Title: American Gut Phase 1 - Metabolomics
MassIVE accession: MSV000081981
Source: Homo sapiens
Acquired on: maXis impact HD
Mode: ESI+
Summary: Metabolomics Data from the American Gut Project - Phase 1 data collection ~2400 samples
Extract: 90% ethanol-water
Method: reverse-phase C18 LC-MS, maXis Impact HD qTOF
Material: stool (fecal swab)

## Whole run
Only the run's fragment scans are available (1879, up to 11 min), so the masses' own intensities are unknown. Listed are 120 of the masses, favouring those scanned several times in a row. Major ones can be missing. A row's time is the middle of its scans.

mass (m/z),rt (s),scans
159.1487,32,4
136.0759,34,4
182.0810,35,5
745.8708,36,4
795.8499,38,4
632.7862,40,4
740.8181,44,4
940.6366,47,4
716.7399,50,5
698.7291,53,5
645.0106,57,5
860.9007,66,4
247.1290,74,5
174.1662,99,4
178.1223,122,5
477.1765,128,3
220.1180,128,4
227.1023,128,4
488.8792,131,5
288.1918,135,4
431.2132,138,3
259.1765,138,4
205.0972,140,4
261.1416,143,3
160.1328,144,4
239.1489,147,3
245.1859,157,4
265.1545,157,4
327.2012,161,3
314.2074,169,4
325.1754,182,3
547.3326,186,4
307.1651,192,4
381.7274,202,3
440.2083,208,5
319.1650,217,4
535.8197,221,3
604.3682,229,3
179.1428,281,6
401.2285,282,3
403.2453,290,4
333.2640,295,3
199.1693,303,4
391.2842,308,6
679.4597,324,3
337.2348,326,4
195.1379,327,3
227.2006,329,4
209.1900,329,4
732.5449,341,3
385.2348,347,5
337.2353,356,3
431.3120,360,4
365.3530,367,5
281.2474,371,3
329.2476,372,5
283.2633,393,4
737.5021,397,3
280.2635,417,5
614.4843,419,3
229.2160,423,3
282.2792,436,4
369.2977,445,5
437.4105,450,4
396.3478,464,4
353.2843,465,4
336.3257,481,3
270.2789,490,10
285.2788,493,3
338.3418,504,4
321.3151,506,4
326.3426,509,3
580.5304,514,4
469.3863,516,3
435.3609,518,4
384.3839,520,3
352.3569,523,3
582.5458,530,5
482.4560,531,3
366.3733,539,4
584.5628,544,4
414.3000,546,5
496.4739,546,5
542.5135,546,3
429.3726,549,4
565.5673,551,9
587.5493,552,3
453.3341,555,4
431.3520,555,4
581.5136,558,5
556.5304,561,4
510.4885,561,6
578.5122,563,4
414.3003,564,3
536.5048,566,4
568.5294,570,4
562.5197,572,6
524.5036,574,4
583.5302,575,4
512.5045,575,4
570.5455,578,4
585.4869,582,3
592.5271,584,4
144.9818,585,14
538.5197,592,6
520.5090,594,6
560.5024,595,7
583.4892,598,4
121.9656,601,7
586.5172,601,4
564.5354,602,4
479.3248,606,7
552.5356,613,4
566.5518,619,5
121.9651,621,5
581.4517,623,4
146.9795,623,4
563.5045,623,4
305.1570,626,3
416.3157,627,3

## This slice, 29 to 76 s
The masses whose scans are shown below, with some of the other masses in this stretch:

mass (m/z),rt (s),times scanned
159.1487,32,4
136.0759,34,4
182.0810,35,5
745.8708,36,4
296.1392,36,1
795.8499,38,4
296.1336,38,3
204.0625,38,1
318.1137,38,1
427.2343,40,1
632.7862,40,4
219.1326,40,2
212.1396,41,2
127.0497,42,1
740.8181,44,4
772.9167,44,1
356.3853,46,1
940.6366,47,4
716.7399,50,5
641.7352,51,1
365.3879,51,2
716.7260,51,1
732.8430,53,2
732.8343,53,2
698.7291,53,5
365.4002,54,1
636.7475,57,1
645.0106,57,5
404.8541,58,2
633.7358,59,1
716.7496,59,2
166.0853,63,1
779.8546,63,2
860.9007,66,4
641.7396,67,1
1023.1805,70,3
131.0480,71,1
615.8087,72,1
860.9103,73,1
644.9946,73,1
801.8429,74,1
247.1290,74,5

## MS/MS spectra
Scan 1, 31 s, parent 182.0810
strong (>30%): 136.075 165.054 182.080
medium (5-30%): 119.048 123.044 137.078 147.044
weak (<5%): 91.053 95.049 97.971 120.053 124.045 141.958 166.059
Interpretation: [M+H]+ of Tyrosine (C9H11NO3); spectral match. O=C(O)C(N)Cc1ccc(O)cc1. (Carboxylic acids and derivatives).
Peak assignments:
m/z 182.080 C9H12NO3+ precursor
m/z 165.054 C9H9O3+ (NH3 lost)
m/z 147.044 C9H7O2+ (H2O + NH3 lost)
m/z 136.075 C8H10NO+ (CH2O2 lost)
m/z 123.044 C7H7O2+ (C2H5NO lost)
m/z 119.048 C8H7O+ (CH5NO2 lost)

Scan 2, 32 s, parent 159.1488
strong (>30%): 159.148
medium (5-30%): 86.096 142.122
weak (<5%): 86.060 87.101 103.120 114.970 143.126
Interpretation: Best structure, with high confidence: C3:0 Cadaverine, CCC(=O)NCCCCCN (C8H18N2O, [M+H]+). Likely class: Carboxylic acids and derivatives.
Candidates for C8H18N2O [M+H]+, with the chance of each:
97% C3:0 Cadaverine, CCC(=O)NCCCCCN
3% not listed
Peak assignments:
m/z 159.148 C8H19N2O+ precursor
m/z 142.122 C8H16NO+ (NH3 lost)
m/z 86.096 C5H12N+ (piece *CCCCCN)
m/z 86.060 C4H8NO+ (piece *CNC(=O)CC)

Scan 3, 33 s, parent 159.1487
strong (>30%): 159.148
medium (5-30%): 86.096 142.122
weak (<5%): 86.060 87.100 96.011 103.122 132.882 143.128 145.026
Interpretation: Best structure, with high confidence: C3:0 Cadaverine, CCC(=O)NCCCCCN (C8H18N2O, [M+H]+). Likely class: Carboxylic acids and derivatives.
Candidates for C8H18N2O [M+H]+, with the chance of each:
97% C3:0 Cadaverine, CCC(=O)NCCCCCN
3% not listed
Peak assignments:
m/z 159.148 C8H19N2O+ precursor
m/z 142.122 C8H16NO+ (NH3 lost)
m/z 86.096 C5H12N+ (piece *CCCCCN)
m/z 86.060 C4H8NO+ (piece *CNC(=O)CC)

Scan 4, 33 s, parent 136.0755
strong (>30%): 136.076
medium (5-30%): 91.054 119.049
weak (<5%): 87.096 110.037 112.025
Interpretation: Ion formula C8H10NO+; adduct and structure open. May be an in-source fragment.
Peak assignments:
m/z 136.076 C8H10NO+ precursor
m/z 119.049 C8H7O+ (NH3 lost)
m/z 91.054 C7H7+ (CH3NO lost)

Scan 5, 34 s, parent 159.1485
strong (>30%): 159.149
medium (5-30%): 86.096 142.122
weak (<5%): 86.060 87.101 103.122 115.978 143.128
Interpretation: Best structure, with high confidence: C3:0 Cadaverine, CCC(=O)NCCCCCN (C8H18N2O, [M+H]+). Likely class: Carboxylic acids and derivatives.
Candidates for C8H18N2O [M+H]+, with the chance of each:
98% C3:0 Cadaverine, CCC(=O)NCCCCCN
2% not listed
Peak assignments:
m/z 159.149 C8H19N2O+ precursor
m/z 142.122 C8H16NO+ (NH3 lost)
m/z 103.122 C5H15N2+ (piece *NCCCCCN)
m/z 86.096 C5H12N+ (piece *CCCCCN)
m/z 86.060 C4H8NO+ (piece *CNC(=O)CC)

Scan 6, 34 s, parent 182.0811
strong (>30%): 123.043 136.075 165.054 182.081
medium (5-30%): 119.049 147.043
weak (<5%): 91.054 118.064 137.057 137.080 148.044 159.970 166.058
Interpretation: Level 2: Tyrosine | C9H11NO3 | [M+H]+ | NC(Cc1ccc(O)cc1)C(=O)O. Compound class: Organic acids and derivatives > Carboxylic acids and derivatives.
Peak assignments:
m/z 182.081 C9H12NO3+ precursor
m/z 165.054 C9H9O3+ (NH3 lost)
m/z 147.043 C9H7O2+ (H2O + NH3 lost)
m/z 136.075 C8H10NO+ (CH2O2 lost)
m/z 123.043 C7H7O2+ (C2H5NO lost)
m/z 119.049 C8H7O+ (CH5NO2 lost)
m/z 91.054 C7H7+ (C2H5NO3 lost)

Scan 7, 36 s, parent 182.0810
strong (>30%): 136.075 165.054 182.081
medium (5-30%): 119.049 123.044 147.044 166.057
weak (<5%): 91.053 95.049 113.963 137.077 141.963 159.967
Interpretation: Level 2: Tyrosine | C9H11NO3 | [M+H]+ | NC(Cc1ccc(O)cc1)C(=O)O. (Carboxylic acids and derivatives).
Peak assignments:
m/z 182.081 C9H12NO3+ precursor
m/z 165.054 C9H9O3+ (NH3 lost)
m/z 147.044 C9H7O2+ (H2O + NH3 lost)
m/z 136.075 C8H10NO+ (CH2O2 lost)
m/z 123.044 C7H7O2+ (C2H5NO lost)
m/z 119.049 C8H7O+ (CH5NO2 lost)

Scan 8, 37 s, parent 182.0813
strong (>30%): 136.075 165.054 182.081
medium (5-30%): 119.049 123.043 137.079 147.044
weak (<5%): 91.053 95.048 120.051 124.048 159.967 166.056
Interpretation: C9H11NO3, seen as [M+H]+. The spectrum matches Tyrosine, c1cc(CC(N)C(=O)O)ccc1O (MSI level 2). Compound class: Carboxylic acids and derivatives.
Peak assignments:
m/z 182.081 C9H12NO3+ precursor
m/z 165.054 C9H9O3+ (NH3 lost)
m/z 147.044 C9H7O2+ (H2O + NH3 lost)
m/z 136.075 C8H10NO+ (CH2O2 lost)
m/z 123.043 C7H7O2+ (C2H5NO lost)
m/z 119.049 C8H7O+ (CH5NO2 lost)

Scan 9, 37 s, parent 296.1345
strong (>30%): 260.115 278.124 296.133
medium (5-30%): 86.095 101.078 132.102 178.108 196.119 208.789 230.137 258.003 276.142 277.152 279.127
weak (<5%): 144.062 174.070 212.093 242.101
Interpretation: Best ion formula, uncertain: C11H22NO8+. A better scan would help confirm this.

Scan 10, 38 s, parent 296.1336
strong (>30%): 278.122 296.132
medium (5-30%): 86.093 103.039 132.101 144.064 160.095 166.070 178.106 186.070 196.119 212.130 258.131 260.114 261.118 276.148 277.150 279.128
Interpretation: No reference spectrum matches. Tentative formulas, best first: C11H22NO8+, score 0.90. If right, neutral C11H21NO8, [M+H]+. Assuming C11H22NO8+: assigned ions: 278.122 C11H20NO7+, 178.106 C7H16NO4+, 166.070 C5H12NO5+, 160.095 C7H14NO3+, 132.101 C6H14NO2+, 103.039 C4H7O3+. Precursor loses H2O to 278.122.

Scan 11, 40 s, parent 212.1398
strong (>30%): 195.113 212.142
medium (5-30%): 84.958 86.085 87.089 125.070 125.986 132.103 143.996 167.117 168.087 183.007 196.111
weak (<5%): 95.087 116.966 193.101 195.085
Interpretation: Ion formula C10H18N3O2+; adduct and structure open. A better scan would help confirm this.

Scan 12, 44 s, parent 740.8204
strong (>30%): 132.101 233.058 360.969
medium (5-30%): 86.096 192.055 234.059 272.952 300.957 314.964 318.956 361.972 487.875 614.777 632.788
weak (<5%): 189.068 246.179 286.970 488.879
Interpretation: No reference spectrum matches. Formula: undetermined. Low-mass fragments fit 132.101 C6H14NO2+, 86.096 C5H12N+.

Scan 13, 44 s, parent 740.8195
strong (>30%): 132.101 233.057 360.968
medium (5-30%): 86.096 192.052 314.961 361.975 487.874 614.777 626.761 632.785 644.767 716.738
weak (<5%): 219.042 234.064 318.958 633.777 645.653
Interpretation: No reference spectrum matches. Formula: undetermined. Low-mass fragments fit 132.101 C6H14NO2+, 86.096 C5H12N+.

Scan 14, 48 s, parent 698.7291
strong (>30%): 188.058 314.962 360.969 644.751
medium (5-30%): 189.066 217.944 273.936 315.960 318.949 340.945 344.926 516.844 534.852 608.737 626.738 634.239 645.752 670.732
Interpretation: Likely inorganic or metal-containing ion.

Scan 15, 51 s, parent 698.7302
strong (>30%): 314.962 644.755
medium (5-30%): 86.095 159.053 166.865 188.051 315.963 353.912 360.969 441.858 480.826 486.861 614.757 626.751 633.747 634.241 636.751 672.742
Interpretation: Likely inorganic or metal-containing ion.

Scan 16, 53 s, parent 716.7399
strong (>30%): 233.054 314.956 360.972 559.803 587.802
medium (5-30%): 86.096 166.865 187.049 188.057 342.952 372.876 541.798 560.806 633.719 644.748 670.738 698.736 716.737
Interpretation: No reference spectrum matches. Formula: undetermined. Low-mass fragments fit 86.096 C5H12N+.

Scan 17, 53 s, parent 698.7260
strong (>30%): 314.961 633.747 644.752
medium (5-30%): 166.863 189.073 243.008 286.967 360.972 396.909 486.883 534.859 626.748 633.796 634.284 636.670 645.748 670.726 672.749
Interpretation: Likely inorganic or metal-containing ion.

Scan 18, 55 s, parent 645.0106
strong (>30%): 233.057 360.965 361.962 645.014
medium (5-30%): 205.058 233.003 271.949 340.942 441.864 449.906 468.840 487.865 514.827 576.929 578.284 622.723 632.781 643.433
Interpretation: Likely inorganic or metal-containing ion.

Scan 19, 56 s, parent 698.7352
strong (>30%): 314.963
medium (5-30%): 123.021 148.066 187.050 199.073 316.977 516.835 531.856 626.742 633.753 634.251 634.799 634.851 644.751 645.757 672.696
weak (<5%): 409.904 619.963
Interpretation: Likely inorganic or metal-containing ion.

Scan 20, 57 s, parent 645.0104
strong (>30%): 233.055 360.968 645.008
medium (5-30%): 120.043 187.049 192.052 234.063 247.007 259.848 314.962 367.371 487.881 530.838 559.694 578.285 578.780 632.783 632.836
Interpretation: Likely inorganic or metal-containing ion.

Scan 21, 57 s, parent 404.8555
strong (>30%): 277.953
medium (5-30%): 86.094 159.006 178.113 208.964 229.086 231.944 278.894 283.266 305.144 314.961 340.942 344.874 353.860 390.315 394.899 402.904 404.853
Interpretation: Likely inorganic or metal-containing ion.

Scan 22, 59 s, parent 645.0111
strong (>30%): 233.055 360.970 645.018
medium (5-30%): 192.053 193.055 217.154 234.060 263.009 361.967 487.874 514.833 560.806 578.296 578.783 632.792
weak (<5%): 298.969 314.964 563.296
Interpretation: Likely inorganic or metal-containing ion.

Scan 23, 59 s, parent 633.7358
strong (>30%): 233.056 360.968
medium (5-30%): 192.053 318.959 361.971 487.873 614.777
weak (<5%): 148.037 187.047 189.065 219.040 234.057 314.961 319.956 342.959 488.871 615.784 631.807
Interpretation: Likely inorganic or metal-containing ion.

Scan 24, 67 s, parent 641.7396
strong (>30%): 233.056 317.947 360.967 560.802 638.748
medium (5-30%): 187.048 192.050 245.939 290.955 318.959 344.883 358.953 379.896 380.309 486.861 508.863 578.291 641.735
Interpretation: Likely inorganic or metal-containing ion.

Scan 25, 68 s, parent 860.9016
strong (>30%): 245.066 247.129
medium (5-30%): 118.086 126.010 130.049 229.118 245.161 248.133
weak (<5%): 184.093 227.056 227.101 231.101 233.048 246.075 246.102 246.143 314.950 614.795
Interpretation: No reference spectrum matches. Formula: undetermined. Low-mass fragments fit 130.049 C5H8NO3+, 118.086 C5H12NO2+.

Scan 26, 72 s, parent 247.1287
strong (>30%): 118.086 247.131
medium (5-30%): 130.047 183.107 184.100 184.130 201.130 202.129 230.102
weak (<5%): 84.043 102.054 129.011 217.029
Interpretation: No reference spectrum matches. Tentative formulas, best first: C10H19N2O5+, score 0.94. If right, neutral C10H18N2O5, [M+H]+. Assuming C10H19N2O5+: fragments: 230.102 C10H16NO5+, 118.086 C5H12NO2+, 102.054 C4H8NO2+, 84.043 C4H6NO+. Precursor loses NH3 to 230.102, C5H7NO3 to 118.086.

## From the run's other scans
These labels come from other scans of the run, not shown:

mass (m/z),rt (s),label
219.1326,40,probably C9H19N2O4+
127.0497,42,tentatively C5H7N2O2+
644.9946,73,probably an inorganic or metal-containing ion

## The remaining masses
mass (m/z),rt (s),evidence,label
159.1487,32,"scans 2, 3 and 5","C3:0 Cadaverine, C8H18N2O [M+H]+"
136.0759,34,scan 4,C8H10NO+
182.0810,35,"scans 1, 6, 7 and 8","putatively Tyrosine, C9H11NO3 [M+H]+"
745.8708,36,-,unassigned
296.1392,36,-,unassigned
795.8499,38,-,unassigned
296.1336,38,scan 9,tentatively C11H22NO8+
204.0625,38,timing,probably [M+Na]+ of the molecule that gives 182.0810 (putatively Tyrosine)
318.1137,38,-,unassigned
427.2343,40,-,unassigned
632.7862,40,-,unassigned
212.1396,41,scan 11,probably C10H18N3O2+
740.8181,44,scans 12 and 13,unassigned
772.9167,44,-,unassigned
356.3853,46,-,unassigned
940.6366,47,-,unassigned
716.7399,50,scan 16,unassigned
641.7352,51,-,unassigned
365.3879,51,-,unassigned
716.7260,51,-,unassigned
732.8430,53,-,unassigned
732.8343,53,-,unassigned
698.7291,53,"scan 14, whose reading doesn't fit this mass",unassigned
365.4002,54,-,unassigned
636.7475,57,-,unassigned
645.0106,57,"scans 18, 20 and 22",probably an inorganic or metal-containing ion
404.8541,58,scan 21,probably an inorganic or metal-containing ion
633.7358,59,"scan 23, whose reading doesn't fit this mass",unassigned
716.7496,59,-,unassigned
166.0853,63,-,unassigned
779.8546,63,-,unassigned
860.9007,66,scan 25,unassigned
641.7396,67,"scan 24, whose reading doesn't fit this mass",unassigned
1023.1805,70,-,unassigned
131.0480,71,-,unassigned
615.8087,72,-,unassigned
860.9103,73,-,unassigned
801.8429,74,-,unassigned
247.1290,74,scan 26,unassigned

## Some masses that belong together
- At 35 s, 2 masses probably come from one molecule, putatively Tyrosine (C9H11NO3): 182.0810 [M+H]+ and 204.0625 [M+Na]+.